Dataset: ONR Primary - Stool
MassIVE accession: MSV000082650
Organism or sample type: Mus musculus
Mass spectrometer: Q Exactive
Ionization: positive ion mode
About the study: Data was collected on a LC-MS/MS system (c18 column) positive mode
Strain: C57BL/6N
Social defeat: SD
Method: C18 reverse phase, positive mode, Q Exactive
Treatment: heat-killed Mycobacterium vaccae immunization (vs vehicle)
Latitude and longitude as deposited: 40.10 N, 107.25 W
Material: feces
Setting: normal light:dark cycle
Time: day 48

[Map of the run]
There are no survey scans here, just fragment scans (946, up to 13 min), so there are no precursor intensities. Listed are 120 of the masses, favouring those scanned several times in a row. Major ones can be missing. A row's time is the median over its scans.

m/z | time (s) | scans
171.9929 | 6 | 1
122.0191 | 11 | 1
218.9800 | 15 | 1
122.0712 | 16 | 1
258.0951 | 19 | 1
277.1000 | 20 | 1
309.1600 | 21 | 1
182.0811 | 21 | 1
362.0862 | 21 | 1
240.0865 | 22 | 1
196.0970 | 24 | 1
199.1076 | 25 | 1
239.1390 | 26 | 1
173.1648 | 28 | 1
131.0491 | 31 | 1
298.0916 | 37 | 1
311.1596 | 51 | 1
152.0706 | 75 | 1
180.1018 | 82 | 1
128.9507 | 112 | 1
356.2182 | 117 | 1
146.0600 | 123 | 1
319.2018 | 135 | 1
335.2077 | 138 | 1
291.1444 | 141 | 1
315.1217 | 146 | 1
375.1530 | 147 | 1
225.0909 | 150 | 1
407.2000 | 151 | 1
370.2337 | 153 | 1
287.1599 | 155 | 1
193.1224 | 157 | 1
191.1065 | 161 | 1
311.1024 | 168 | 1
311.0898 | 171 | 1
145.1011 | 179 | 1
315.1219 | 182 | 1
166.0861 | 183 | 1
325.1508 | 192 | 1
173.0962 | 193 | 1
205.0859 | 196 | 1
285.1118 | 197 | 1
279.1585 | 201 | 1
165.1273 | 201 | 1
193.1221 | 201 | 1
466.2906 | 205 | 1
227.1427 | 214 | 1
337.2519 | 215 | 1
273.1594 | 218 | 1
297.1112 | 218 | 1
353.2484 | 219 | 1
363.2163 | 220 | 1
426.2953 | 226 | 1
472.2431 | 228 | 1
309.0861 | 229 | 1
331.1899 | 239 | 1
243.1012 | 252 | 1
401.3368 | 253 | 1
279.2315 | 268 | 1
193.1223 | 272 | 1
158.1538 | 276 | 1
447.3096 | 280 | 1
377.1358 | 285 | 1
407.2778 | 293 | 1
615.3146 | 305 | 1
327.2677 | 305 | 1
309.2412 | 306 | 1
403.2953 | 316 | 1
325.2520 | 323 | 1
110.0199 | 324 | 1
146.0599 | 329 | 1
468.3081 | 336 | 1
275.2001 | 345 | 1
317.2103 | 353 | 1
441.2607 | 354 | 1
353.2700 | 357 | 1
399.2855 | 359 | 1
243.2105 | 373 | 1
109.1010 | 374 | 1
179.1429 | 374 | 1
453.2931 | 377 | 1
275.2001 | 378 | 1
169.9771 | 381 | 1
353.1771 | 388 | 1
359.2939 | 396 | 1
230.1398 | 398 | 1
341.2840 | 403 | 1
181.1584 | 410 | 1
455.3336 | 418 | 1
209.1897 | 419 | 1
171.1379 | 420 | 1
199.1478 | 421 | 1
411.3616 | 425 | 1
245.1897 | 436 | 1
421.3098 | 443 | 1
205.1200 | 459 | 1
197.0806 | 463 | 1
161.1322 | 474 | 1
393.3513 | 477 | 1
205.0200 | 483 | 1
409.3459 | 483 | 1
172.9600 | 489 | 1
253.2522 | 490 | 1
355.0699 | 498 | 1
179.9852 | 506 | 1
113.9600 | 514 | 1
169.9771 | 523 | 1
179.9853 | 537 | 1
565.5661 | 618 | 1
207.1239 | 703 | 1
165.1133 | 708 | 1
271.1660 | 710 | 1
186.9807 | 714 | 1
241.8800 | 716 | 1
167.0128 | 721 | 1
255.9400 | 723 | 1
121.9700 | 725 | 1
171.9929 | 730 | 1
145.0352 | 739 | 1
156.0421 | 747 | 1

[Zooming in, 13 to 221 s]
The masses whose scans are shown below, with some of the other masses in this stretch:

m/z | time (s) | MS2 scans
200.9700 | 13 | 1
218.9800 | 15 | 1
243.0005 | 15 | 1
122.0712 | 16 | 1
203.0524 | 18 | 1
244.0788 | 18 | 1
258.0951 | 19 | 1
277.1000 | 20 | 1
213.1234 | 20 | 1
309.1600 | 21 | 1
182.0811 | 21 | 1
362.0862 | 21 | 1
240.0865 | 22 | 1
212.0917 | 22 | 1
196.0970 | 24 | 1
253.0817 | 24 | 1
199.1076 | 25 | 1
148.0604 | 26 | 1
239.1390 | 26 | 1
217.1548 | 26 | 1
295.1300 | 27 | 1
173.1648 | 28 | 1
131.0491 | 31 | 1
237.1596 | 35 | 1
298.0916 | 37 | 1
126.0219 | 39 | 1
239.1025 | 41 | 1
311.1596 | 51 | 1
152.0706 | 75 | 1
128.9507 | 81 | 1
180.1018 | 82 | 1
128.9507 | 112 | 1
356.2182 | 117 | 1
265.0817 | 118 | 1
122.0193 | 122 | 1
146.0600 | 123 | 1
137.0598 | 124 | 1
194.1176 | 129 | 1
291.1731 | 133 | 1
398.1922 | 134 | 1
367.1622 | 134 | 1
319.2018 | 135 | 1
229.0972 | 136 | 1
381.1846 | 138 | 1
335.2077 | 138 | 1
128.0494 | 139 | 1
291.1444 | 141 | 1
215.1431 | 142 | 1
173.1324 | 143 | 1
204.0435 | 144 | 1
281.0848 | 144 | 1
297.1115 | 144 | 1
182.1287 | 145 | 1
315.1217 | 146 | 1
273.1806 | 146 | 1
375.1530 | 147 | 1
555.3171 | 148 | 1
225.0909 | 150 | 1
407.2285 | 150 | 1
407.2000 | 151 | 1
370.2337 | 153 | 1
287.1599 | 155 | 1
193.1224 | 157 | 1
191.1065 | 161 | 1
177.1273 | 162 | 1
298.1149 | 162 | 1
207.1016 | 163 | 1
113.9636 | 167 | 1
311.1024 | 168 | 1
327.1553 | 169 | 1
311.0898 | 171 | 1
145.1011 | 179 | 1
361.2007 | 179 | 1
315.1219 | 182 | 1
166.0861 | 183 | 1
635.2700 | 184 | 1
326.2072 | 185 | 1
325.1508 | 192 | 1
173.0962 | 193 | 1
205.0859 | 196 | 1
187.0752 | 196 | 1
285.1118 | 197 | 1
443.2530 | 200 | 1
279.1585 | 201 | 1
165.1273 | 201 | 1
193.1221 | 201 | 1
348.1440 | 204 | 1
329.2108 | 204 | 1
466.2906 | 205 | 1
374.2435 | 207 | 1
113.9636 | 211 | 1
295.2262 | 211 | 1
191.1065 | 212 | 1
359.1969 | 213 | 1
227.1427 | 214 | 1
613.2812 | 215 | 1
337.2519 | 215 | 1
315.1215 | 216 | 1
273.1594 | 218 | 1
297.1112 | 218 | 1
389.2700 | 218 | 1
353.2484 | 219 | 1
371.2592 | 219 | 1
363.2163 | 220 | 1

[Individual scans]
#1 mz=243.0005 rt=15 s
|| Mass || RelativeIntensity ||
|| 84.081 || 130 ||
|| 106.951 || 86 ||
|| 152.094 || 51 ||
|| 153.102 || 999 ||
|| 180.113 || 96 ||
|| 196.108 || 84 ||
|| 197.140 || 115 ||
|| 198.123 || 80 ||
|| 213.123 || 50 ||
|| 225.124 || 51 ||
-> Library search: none. No confident formula.

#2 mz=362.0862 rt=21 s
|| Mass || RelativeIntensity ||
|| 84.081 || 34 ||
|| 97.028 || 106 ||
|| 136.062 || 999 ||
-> C11H17N5O7P+; most likely C11H16N5O7P as [M+H]+. No structure assigned. Estimated probability 0.99.
Peak assignments:
  136.062 C5H6N5+
  97.028 C5H5O2+
Possible structures for C11H16N5O7P [M+H]+ (probability):
  COP(=O)(O)OCC1OC(n2cnc3c(N)ncnc32)C(O)C1O: 0.16
  something else: 0.84

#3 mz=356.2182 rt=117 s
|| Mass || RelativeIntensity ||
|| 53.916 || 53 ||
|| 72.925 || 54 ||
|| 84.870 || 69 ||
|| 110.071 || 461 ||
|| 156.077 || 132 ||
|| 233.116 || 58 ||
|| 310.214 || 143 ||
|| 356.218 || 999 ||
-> Best ion formula, uncertain: C17H30N3O5+. This scan alone may not settle the call. Estimated probability 0.77.
Peak assignments:
  356.218 precursor
  156.077 C6H10N3O2+
  110.071 C5H8N3+
Possible structures for C17H29N3O5 [M+H]+ (probability):
  N(alpha)-acetyl-N(tele)-(1,4-dihydroxynonan-3-yl)-histidine, CCCCCC(O)C(CCO)n1cnc(CC(NC(C)=O)C(=O)O)c1: 0.19
  something else: 0.81

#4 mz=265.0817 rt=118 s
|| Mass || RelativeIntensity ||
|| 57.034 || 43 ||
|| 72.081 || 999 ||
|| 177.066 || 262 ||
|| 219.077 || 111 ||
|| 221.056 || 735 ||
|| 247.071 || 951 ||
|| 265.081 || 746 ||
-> Best ion formula, uncertain: C12H13N2O5+. Estimated probability 0.64.
Peak assignments:
  265.081 precursor
  247.071 C12H11N2O4+ loss of H2O
  221.056 C10H9N2O4+ loss of C2H4O
  219.077 C11H11N2O3+ loss of CH2O2
  177.066 C9H9N2O2+ loss of C3H4O3
  57.034 C3H5O+

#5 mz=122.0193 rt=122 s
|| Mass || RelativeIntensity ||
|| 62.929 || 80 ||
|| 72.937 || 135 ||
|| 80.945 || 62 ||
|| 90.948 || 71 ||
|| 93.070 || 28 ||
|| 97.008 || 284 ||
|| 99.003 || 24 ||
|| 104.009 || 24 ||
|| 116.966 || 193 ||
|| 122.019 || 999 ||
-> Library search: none. No confident formula.

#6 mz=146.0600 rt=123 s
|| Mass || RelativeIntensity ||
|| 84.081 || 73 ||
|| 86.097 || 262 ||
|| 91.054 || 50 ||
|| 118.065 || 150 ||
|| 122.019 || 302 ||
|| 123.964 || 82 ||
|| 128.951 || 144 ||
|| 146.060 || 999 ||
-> Best ion formula, uncertain: C9H8NO+. This scan alone may not settle the call.

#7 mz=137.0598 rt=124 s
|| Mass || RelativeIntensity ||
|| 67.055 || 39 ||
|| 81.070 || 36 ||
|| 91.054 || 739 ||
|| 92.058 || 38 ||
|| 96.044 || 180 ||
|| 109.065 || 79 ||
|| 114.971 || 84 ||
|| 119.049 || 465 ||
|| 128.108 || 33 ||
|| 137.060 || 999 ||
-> Tentatively Phenylacetic acid, O=C(O)Cc1ccccc1 (C8H8O2, [M+H]+). Estimated probability 0.62.
Peak assignments:
  137.060 precursor
  119.049 C8H7O+ loss of H2O
  109.065 C7H9O+ loss of CO
  91.054 C7H7+ loss of CH2O2
  81.070 C6H9+ loss of C2O2
  67.055 C5H7+ loss of C3H2O2
Possible structures for C8H8O2 [M+H]+ (probability):
  Phenylacetic acid, O=C(O)Cc1ccccc1: 0.62
  2'-Hydroxyacetophenone, CC(=O)c1ccccc1O: 0.03
  something else: 0.35

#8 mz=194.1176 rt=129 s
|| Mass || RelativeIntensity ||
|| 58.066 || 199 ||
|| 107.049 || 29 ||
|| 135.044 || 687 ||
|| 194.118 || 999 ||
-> Tentatively (4-carboxyphenyl)methyl-trimethylazanium, C[N+](C)(C)Cc1ccc(C(=O)O)cc1 (C11H16NO2, [M]+). Estimated probability 0.58.
Peak assignments:
  194.118 precursor
  135.044 C8H7O2+ loss of C3H9N
  107.049 C7H7O+ loss of C4H9NO
  58.066 C3H8N+ loss of C8H8O2
Possible structures for C11H16NO2 [M]+ (probability):
  (4-carboxyphenyl)methyl-trimethylazanium, C[N+](C)(C)Cc1ccc(C(=O)O)cc1: 0.58
  (3-carboxyphenyl)methyl-trimethylazanium, C[N+](C)(C)Cc1cccc(C(=O)O)c1: 0.06
  something else: 0.36

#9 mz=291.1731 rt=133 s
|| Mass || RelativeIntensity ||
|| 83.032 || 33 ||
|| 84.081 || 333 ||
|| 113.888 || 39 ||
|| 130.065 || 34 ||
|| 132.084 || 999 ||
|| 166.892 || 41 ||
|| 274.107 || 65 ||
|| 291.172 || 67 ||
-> C13H27N2O3S+; most likely C13H26N2O3S as [M+H]+. No structure assigned. This scan alone may not settle the call. Estimated probability 0.91.
Peak assignments:
  291.172 precursor
  132.084 C6H14NS+ loss of C7H13NO3
  84.081 C5H10N+

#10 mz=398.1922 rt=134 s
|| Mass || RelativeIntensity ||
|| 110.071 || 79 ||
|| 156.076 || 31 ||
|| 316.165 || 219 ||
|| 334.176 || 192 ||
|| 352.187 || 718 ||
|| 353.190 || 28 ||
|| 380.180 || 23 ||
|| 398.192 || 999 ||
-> Best ion formula, uncertain: C18H28N3O7+. Estimated probability 0.64.
Peak assignments:
  398.192 precursor
  352.187 C17H26N3O5+ loss of CH2O2
  334.176 C17H24N3O4+ loss of CH2O2 + H2O
  316.165 C17H22N3O3+
  156.076 C6H10N3O2+
  110.071 C5H8N3+

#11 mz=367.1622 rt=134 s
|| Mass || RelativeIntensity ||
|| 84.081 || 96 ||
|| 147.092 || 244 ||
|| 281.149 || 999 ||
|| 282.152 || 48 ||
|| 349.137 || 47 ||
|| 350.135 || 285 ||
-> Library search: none. Ranked ion formulas (unconfirmed): C19H24N2NaO4+ 0.24. By mass alone: 147.092 C9H11N2+, 84.081 C5H10N+.

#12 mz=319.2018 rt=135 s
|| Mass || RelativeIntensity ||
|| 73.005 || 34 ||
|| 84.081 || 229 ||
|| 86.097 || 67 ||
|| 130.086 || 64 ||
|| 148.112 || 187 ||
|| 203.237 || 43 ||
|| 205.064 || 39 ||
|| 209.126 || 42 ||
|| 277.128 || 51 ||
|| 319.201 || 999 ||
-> Best ion formula, uncertain: C18H27N2O3+. This scan alone may not settle the call. Estimated probability 0.65.
Peak assignments:
  319.201 precursor
  148.112 C10H14N+ loss of C8H13NO3
  130.086 C6H12NO2+ loss of C12H15NO
  86.097 C5H12N+
  84.081 C5H10N+

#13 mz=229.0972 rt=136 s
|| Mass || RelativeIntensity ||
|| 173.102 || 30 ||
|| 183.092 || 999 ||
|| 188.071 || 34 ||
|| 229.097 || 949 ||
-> C13H13N2O2+; most likely C13H12N2O2 as [M+H]+. No structure assigned. Estimated probability 0.71.
Peak assignments:
  229.097 precursor
  183.092 C12H11N2+ loss of CH2O2

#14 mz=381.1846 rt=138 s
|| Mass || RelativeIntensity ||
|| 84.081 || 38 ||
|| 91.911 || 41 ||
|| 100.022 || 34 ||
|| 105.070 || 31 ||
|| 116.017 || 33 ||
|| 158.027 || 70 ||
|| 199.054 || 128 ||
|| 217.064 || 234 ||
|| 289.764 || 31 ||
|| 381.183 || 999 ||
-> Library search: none. No confident formula. By mass alone: 105.070 C8H9+, 84.081 C5H10N+. Often a marker: 84.081 (lysine or pipecolate immonium); isomers are possible.

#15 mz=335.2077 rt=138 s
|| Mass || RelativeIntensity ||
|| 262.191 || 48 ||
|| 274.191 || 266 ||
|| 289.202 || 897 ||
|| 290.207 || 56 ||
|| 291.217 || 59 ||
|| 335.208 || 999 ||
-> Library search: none. Ranked ion formulas (unconfirmed): C17H27N4O3+ 0.87. The first would be C17H26N4O3 as [M+H]+. If C17H27N4O3+: fragments: 291.217 C16H27N4O+, 289.202 C16H25N4O+, 274.191 C16H24N3O+, 262.191 C15H24N3O+. Neutral losses: CH2O2 to 289.202.

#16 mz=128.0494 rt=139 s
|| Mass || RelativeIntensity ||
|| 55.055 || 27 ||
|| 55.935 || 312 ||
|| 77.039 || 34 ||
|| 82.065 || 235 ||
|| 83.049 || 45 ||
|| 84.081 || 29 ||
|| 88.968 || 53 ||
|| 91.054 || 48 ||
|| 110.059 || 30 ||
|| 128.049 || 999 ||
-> The ion is C9H6N+. Another ion of the same compound would help confirm this.

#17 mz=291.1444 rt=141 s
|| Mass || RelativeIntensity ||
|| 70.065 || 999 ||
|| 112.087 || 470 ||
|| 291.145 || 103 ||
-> Best ion formula, uncertain: C14H19N4O3+. This scan alone may not settle the call. Estimated probability 0.70.
Peak assignments:
  291.145 precursor
  112.087 C5H10N3+ loss of C9H9NO3
  70.065 C4H8N+

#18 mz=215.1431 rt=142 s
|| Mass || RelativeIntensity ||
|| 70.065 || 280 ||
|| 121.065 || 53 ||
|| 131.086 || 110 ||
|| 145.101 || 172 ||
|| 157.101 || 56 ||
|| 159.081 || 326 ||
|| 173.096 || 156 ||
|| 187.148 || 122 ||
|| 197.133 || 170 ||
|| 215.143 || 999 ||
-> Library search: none. No confident formula. Neutral losses: H2O to 197.133, CO to 187.148, C3H6 to 173.096, C4H8 to 159.081. By mass alone: 157.101 C12H13+, 145.101 C11H13+, 131.086 C10H11+, 121.065 C8H9O+.

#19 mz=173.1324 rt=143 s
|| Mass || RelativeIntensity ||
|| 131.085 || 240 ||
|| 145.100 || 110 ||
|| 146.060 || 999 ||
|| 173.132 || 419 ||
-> Best ion formula, uncertain: C13H17+. Some main peaks are unassigned, so the spectrum may be mixed.

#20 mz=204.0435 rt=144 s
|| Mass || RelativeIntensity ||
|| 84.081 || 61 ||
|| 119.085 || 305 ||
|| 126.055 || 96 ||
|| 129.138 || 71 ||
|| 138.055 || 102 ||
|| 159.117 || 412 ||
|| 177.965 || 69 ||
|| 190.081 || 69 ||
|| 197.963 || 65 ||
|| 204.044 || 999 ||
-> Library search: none. No confident formula. By mass alone: 138.055 C7H8NO2+, 126.055 C6H8NO2+, 84.081 C5H10N+.

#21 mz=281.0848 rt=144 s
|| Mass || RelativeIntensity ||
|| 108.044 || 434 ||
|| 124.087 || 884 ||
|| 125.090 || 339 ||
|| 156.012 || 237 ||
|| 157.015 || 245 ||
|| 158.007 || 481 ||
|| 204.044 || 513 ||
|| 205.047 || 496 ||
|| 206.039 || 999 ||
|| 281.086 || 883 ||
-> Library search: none. No confident formula. By mass alone: 124.087 C6H10N3+.

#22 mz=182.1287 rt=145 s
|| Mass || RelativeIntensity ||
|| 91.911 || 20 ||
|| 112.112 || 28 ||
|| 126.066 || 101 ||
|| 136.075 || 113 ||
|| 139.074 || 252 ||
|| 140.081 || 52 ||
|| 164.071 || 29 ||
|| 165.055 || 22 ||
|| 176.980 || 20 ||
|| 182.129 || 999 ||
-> C9H16N3O+; most likely C9H15N3O as [M+H]+. No structure assigned. Estimated probability 0.71.
Peak assignments:
  182.129 precursor
  140.081 C6H10N3O+ loss of C3H6
  139.074 C6H9N3O+•
  136.075 C8H10NO+ loss of CH6N2
  126.066 C5H8N3O+ loss of C4H8
  112.112 C7H14N+ loss of C2H2N2O

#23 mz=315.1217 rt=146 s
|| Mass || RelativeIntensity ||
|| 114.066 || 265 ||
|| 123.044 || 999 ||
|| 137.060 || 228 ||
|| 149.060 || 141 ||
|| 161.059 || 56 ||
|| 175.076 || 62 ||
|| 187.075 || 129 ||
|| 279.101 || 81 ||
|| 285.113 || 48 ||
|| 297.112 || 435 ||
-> Best ion formula, uncertain: C18H19O5+. Another ion of the same compound would help confirm this. Estimated probability 0.86.
Peak assignments:
  297.112 C18H17O4+ loss of H2O
  279.101 C18H15O3+ loss of 2 H2O
  187.075 C12H11O2+ loss of C6H8O3
  175.076 C11H11O2+ loss of C7H8O3
  161.059 C10H9O2+ loss of C8H10O3
  149.060 C9H9O2+ loss of C9H10O3
  137.060 C8H9O2+ loss of C10H10O3
  123.044 C7H7O2+ loss of C11H12O3

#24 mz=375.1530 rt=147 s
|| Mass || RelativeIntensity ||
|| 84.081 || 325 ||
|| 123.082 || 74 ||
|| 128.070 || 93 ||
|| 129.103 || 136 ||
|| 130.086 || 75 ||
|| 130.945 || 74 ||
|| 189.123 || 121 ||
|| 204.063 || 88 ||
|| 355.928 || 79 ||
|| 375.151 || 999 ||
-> Best ion formula, uncertain: C17H24N2NaO6+. This scan alone may not settle the call. Estimated probability 0.73.
Peak assignments:
  375.151 precursor
  204.063 C9H11NNaO3+ loss of C8H13NO3
  189.123 C8H17N2O3+ loss of C9H7NaO3
  130.086 C6H12NO2+
  129.103 C6H13N2O+
  128.070 C6H10NO2+
  84.081 C5H10N+

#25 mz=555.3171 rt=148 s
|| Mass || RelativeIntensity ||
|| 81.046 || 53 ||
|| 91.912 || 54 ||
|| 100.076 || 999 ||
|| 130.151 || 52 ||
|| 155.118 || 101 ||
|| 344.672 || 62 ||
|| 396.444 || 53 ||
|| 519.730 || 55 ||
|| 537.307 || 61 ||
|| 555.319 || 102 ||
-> C30H43N4O6+; most likely C30H42N4O6 as [M+H]+. No structure assigned. This scan alone may not settle the call. Estimated probability 0.88.
Peak assignments:
  555.319 precursor
  537.307 C30H41N4O5+ loss of H2O
  155.118 C8H15N2O+
  100.076 C5H10NO+
  81.046 C4H5N2+

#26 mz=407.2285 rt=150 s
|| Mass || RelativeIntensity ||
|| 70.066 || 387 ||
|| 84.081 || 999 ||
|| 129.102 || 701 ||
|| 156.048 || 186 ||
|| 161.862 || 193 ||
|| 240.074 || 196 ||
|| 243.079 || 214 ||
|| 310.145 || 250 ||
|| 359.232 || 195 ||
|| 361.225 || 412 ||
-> Best ion formula, uncertain: C20H31N4O5+. This scan alone may not settle the call. Estimated probability 0.74.
Peak assignments:
  361.225 C19H29N4O3+ loss of CH2O2
  240.074 C10H12N2O5+•
  129.102 C6H13N2O+
  84.081 C5H10N+
  70.066 C4H8N+

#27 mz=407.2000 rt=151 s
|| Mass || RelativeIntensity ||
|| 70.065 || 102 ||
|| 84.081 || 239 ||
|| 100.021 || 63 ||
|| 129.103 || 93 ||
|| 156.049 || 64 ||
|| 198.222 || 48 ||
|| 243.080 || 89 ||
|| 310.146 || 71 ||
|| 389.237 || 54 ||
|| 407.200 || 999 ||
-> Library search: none. No confident formula. By mass alone: 129.103 C6H13N2O+, 84.081 C5H10N+, 70.065 C4H8N+. Often a marker: 84.081 (lysine or pipecolate immonium), 70.065 (proline immonium); isomers are possible.

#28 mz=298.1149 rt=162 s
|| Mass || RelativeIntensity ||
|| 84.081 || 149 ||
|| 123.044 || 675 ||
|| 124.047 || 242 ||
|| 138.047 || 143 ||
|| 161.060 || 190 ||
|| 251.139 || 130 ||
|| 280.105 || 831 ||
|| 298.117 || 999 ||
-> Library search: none. Ranked ion formulas (unconfirmed): C9H21N3O6P+ 0.47. Neutral losses: H2O to 280.105. By mass alone: 123.044 C7H7O2+, 84.081 C5H10N+. Often a marker: 84.081 (lysine or pipecolate immonium); isomers are possible.

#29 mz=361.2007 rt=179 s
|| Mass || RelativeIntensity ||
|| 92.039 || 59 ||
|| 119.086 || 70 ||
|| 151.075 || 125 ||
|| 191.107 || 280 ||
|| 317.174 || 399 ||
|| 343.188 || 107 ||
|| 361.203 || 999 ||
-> The ion is C21H29O5+. Estimated probability 0.99.
Peak assignments:
  361.203 precursor
  317.174 C19H25O4+ loss of C2H4O
  191.107 C12H15O2+ loss of C9H14O3
  151.075 C9H11O2+
  119.086 C9H11+

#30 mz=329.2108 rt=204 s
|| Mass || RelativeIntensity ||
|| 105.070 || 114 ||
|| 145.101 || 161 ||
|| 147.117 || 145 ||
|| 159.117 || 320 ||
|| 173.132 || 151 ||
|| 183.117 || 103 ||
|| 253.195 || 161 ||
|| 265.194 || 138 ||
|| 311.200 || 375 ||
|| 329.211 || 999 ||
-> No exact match. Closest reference: a known compound, CC1(C(=O)O)CCCC2(C)C1CCC13CC(CCC21)C1(CO)OC31 ([M+H-H2O]+ 317.2111), shifted by +12.0000 (+C). That gives C21H29O3+. The link is tentative.
Peak assignments:
  329.211 precursor
  311.200 C21H27O2+ loss of H2O
  265.194 C20H25+ loss of CH2O2 + H2O
  253.195 C19H25+ loss of C2H4O3
  183.117 C14H15+ loss of C7H14O3
  173.132 C13H17+ loss of C8H12O3
  159.117 C12H15+ loss of C9H14O3
  147.117 C11H15+ loss of C10H14O3
  145.101 C11H13+ loss of C10H16O3
  105.070 C8H9+

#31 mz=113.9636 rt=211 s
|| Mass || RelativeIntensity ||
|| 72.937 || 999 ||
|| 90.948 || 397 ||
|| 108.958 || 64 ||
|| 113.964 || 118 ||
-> Likely iron adduct ion: FeC2H4NO+. Estimated probability 0.97.

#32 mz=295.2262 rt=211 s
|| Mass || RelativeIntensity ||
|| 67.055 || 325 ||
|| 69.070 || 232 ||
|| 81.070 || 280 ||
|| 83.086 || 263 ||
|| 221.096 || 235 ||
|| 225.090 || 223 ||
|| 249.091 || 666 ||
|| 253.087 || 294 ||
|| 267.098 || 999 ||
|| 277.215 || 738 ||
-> The ion is C18H31O3+. This scan alone may not settle the call.

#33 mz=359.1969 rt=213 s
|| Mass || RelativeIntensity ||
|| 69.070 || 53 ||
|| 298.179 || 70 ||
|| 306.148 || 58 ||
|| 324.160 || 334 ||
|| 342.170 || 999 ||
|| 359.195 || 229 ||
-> C20H27N2O4+; most likely C20H26N2O4 as [M+H]+. No structure assigned. This scan alone may not settle the call. Estimated probability 0.81.
Peak assignments:
  359.195 precursor
  342.170 C20H24NO4+ loss of NH3
  324.160 C20H22NO3+ loss of H2O + NH3
  298.179 C19H24NO2+ loss of CH3NO2
  69.070 C5H9+
Possible structures for C20H26N2O4 [M+H]+ (probability):
  O=C(O)CCCCCCCC1NC(C(=O)O)Cc2c1[nH]c1ccccc21 (in silico): 0.14
  something else: 0.86

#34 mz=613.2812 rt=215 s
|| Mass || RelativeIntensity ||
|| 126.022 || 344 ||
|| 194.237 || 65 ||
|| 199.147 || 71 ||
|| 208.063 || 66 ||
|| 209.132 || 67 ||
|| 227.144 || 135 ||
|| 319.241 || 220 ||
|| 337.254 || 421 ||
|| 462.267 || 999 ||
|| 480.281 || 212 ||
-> The ion is C26H49N2O10S2+. Estimated probability 0.99. Likely class: Steroids and steroid derivatives.
Peak assignments:
  337.254 C24H33O+
  227.144 C16H19O+
  199.147 C15H19+
  126.022 C2H8NO3S+

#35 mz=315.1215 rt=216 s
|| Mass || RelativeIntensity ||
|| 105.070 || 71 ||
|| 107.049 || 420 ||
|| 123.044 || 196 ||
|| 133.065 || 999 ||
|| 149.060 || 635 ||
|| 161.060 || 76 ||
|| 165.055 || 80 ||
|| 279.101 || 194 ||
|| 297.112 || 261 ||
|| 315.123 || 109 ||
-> C18H19O5+; most likely C18H18O5 as [M+H]+. No structure assigned. Estimated probability 0.97. Likely class: Furanoid lignans.
Peak assignments:
  315.123 precursor
  297.112 C18H17O4+ loss of H2O
  279.101 C18H15O3+ loss of 2 H2O
  165.055 C9H9O3+ loss of C9H10O2
  161.060 C10H9O2+ loss of C8H10O3
  149.060 C9H9O2+ loss of C9H10O3
  133.065 C9H9O+ loss of C9H10O4
  123.044 C7H7O2+ loss of C11H12O3
  107.049 C7H7O+
  105.070 C8H9+
Possible structures for C18H18O5 [M+H]+ (probability):
  5-Hydroxyenterolactone, O=C1OCC(Cc2cccc(O)c2)C1Cc1cc(O)cc(O)c1: 0.26
  4'-Hydroxyenterolactone, O=C1OCC(Cc2ccc(O)c(O)c2)C1Cc1cccc(O)c1: 0.10
  4-Hydroxyenterolactone, O=C1OCC(Cc2cccc(O)c2)C1Cc1ccc(O)c(O)c1: 0.08
  6'-Hydroxyenterolactone, O=C1OCC(Cc2cc(O)ccc2O)C1Cc1cccc(O)c1: 0.04
  6-Hydroxyenterolactone, O=C1OCC(Cc2cccc(O)c2)C1Cc1cc(O)ccc1O: 0.04
  something else: 0.48

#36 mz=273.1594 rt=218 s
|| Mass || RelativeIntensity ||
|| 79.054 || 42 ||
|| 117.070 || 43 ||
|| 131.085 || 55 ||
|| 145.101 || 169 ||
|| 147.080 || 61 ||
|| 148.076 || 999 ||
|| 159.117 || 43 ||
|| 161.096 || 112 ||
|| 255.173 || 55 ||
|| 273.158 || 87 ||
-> Best ion formula, uncertain: C16H21N2O2+. This scan alone may not settle the call. Estimated probability 0.82.
Peak assignments:
  273.158 precursor
  161.096 C11H13O+ loss of C5H8N2O
  159.117 C12H15+ loss of C4H6N2O2
  148.076 C9H10NO+ loss of C7H11NO
  147.080 C10H11O+ loss of C6H10N2O
  145.101 C11H13+ loss of C5H8N2O2
  131.085 C10H11+ loss of C6H10N2O2
  117.070 C9H9+ loss of C7H12N2O2
  79.054 C6H7+ loss of C10H14N2O2

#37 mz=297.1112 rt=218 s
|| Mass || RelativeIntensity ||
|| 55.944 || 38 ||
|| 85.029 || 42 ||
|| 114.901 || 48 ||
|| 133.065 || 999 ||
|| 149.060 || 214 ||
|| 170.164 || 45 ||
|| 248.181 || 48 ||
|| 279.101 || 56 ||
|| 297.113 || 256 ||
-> Comes out with scan 35, and the two masses fit one molecule, C18H18O5, as [M+H]+ there and [M+H-H2O]+ here. That would make the ion C18H17O4+.
Peak assignments:
  297.113 precursor
  279.101 C18H15O3+ loss of H2O
  149.060 C9H9O2+ loss of C9H8O2
  133.065 C9H9O+ loss of C9H8O3
  85.029 C4H5O2+
Possible structures for C18H18O5 [M+H-H2O]+ (probability):
  4-Hydroxyenterolactone, O=C1OCC(Cc2cccc(O)c2)C1Cc1ccc(O)c(O)c1: 0.24
  5-Hydroxyenterolactone, O=C1OCC(Cc2cccc(O)c2)C1Cc1cc(O)cc(O)c1: 0.20
  6-Hydroxyenterolactone, O=C1OCC(Cc2cccc(O)c2)C1Cc1cc(O)ccc1O: 0.09
  2-Hydroxyenterolactone, O=C1OCC(Cc2cccc(O)c2)C1Cc1cccc(O)c1O: 0.04
  something else: 0.43

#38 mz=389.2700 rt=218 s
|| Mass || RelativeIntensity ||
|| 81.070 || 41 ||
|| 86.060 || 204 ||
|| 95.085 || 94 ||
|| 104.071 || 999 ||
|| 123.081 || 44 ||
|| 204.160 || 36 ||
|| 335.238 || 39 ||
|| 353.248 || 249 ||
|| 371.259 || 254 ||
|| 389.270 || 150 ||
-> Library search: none. No confident formula. By mass alone: 104.071 C4H10NO2+, 95.085 C7H11+, 86.060 C4H8NO+.

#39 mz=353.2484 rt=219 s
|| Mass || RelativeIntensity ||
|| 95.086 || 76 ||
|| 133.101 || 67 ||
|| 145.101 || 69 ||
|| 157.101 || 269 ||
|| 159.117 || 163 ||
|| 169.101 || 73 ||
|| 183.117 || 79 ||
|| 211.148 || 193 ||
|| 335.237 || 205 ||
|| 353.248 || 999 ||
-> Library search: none. No confident formula. By mass alone: 159.117 C12H15+, 157.101 C12H13+, 145.101 C11H13+, 133.101 C10H13+, 95.086 C7H11+.

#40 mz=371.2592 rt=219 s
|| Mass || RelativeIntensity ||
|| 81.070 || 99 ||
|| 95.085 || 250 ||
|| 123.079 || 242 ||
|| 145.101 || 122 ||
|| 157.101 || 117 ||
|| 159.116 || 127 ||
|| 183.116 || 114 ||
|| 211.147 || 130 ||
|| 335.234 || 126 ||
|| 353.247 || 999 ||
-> C24H35O3+; most likely C24H38O5 as [M+H-2H2O]+. No structure assigned. Estimated probability 0.76. Likely class: Steroids and steroid derivatives.
Peak assignments:
  353.247 C24H33O2+ loss of H2O
  183.116 C14H15+ loss of C10H20O3
  159.116 C12H15+
  157.101 C12H13+
  145.101 C11H13+
  95.085 C7H11+
  81.070 C6H9+
Possible structures for C24H38O5 [M+H-2H2O]+ (probability):
  CC(CCC(=O)O)C1CCC2C3C(=CC(O)C12C)C1(C)CCC(O)CC1CC3O: 0.12
  CC(CCC(=O)O)C1CCC2C3C(=O)C(O)C4CC(O)CCC4(C)C3CCC12C: 0.10
  CC(CCC(=O)O)C1CCC2C3C(O)C=C4CC(O)CCC4(C)C3C(O)CC12C: 0.03
  something else: 0.75

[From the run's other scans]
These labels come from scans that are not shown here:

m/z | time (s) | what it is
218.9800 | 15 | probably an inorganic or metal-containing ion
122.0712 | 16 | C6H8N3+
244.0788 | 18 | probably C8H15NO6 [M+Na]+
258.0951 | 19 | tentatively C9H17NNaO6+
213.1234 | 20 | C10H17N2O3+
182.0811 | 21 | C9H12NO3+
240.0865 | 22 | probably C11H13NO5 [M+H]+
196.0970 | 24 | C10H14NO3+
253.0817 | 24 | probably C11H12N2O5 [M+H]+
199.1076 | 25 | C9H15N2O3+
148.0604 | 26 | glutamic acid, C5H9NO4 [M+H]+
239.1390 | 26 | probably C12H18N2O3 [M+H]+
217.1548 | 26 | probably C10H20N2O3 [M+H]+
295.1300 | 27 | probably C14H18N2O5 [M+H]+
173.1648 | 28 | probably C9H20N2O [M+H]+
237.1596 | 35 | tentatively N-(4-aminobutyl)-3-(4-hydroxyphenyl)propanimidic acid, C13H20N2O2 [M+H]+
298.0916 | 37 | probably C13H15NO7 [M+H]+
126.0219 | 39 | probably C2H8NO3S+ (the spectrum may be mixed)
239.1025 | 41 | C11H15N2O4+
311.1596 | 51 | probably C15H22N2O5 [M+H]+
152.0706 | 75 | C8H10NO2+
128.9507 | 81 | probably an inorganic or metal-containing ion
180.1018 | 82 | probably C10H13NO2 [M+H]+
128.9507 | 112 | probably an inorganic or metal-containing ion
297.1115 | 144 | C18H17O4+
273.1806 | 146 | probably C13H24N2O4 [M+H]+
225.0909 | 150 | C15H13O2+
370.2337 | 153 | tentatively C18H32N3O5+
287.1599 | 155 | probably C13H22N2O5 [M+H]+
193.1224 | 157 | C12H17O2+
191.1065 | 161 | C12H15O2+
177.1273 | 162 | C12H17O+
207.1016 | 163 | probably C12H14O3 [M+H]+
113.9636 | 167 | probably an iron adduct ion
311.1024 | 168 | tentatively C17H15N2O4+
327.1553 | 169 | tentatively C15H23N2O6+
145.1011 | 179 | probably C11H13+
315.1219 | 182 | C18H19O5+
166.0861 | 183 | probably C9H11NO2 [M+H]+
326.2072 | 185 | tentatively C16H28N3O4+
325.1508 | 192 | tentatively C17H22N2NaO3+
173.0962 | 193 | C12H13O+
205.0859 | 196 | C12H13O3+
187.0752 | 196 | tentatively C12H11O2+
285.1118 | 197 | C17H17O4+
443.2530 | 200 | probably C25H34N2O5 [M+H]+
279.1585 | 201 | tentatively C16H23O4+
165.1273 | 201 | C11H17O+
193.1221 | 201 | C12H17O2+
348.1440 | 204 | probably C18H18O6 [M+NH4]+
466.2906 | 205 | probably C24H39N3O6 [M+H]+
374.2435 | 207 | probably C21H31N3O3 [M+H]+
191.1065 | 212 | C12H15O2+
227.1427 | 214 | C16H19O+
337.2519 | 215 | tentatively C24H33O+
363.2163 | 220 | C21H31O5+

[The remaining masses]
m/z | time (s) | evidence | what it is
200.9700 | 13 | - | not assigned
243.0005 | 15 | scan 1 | not assigned
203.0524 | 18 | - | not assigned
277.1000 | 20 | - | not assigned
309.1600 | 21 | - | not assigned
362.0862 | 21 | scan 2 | probably C11H16N5O7P [M+H]+
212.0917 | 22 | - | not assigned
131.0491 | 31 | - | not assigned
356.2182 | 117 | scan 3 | tentatively C17H30N3O5+
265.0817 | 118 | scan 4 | tentatively C12H13N2O5+
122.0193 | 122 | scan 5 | not assigned
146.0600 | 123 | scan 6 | tentatively C9H8NO+
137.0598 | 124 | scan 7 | tentatively Phenylacetic acid, C8H8O2 [M+H]+
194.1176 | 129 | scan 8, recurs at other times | tentatively (4-carboxyphenyl)methyl-trimethylazanium, C11H16NO2 [M]+, usually a lab contaminant (perhaps background, or a peak's tail)
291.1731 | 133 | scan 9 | probably C13H26N2O3S [M+H]+
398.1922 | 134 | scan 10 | tentatively C18H28N3O7+
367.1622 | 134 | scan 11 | not assigned
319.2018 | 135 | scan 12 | tentatively C18H27N2O3+
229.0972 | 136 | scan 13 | probably C13H12N2O2 [M+H]+
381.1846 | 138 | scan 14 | not assigned
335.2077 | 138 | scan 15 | not assigned
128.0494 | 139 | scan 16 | probably C9H6N+
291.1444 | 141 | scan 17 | tentatively C14H19N4O3+
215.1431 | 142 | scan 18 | not assigned
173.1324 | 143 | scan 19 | tentatively C13H17+ (the spectrum may be mixed)
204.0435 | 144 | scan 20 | not assigned
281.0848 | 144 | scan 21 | not assigned
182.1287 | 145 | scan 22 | probably C9H15N3O [M+H]+
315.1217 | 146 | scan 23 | tentatively C18H19O5+
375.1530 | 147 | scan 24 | tentatively C17H24N2NaO6+
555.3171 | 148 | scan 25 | probably C30H42N4O6 [M+H]+
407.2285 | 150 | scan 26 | tentatively C20H31N4O5+
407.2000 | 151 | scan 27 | not assigned
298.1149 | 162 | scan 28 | not assigned
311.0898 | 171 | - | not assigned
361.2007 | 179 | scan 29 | C21H29O5+
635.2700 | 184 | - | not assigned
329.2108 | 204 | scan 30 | C21H29O3+
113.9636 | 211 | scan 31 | probably an iron adduct ion
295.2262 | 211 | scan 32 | probably C18H31O3+
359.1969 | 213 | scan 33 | probably C20H26N2O4 [M+H]+
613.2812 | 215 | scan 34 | C26H49N2O10S2+
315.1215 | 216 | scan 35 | probably C18H18O5 [M+H]+
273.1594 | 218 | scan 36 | tentatively C16H21N2O2+
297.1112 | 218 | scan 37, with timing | probably [M+H-H2O]+ of the molecule that gives 315.1215 (C18H18O5)
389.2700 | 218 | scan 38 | not assigned
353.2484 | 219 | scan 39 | not assigned
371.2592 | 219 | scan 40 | probably C24H38O5 [M+H-2H2O]+

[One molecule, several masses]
- At 216 s, 2 masses probably come from one molecule, C18H18O5: 315.1215 [M+H]+ and 297.1112 [M+H-H2O]+.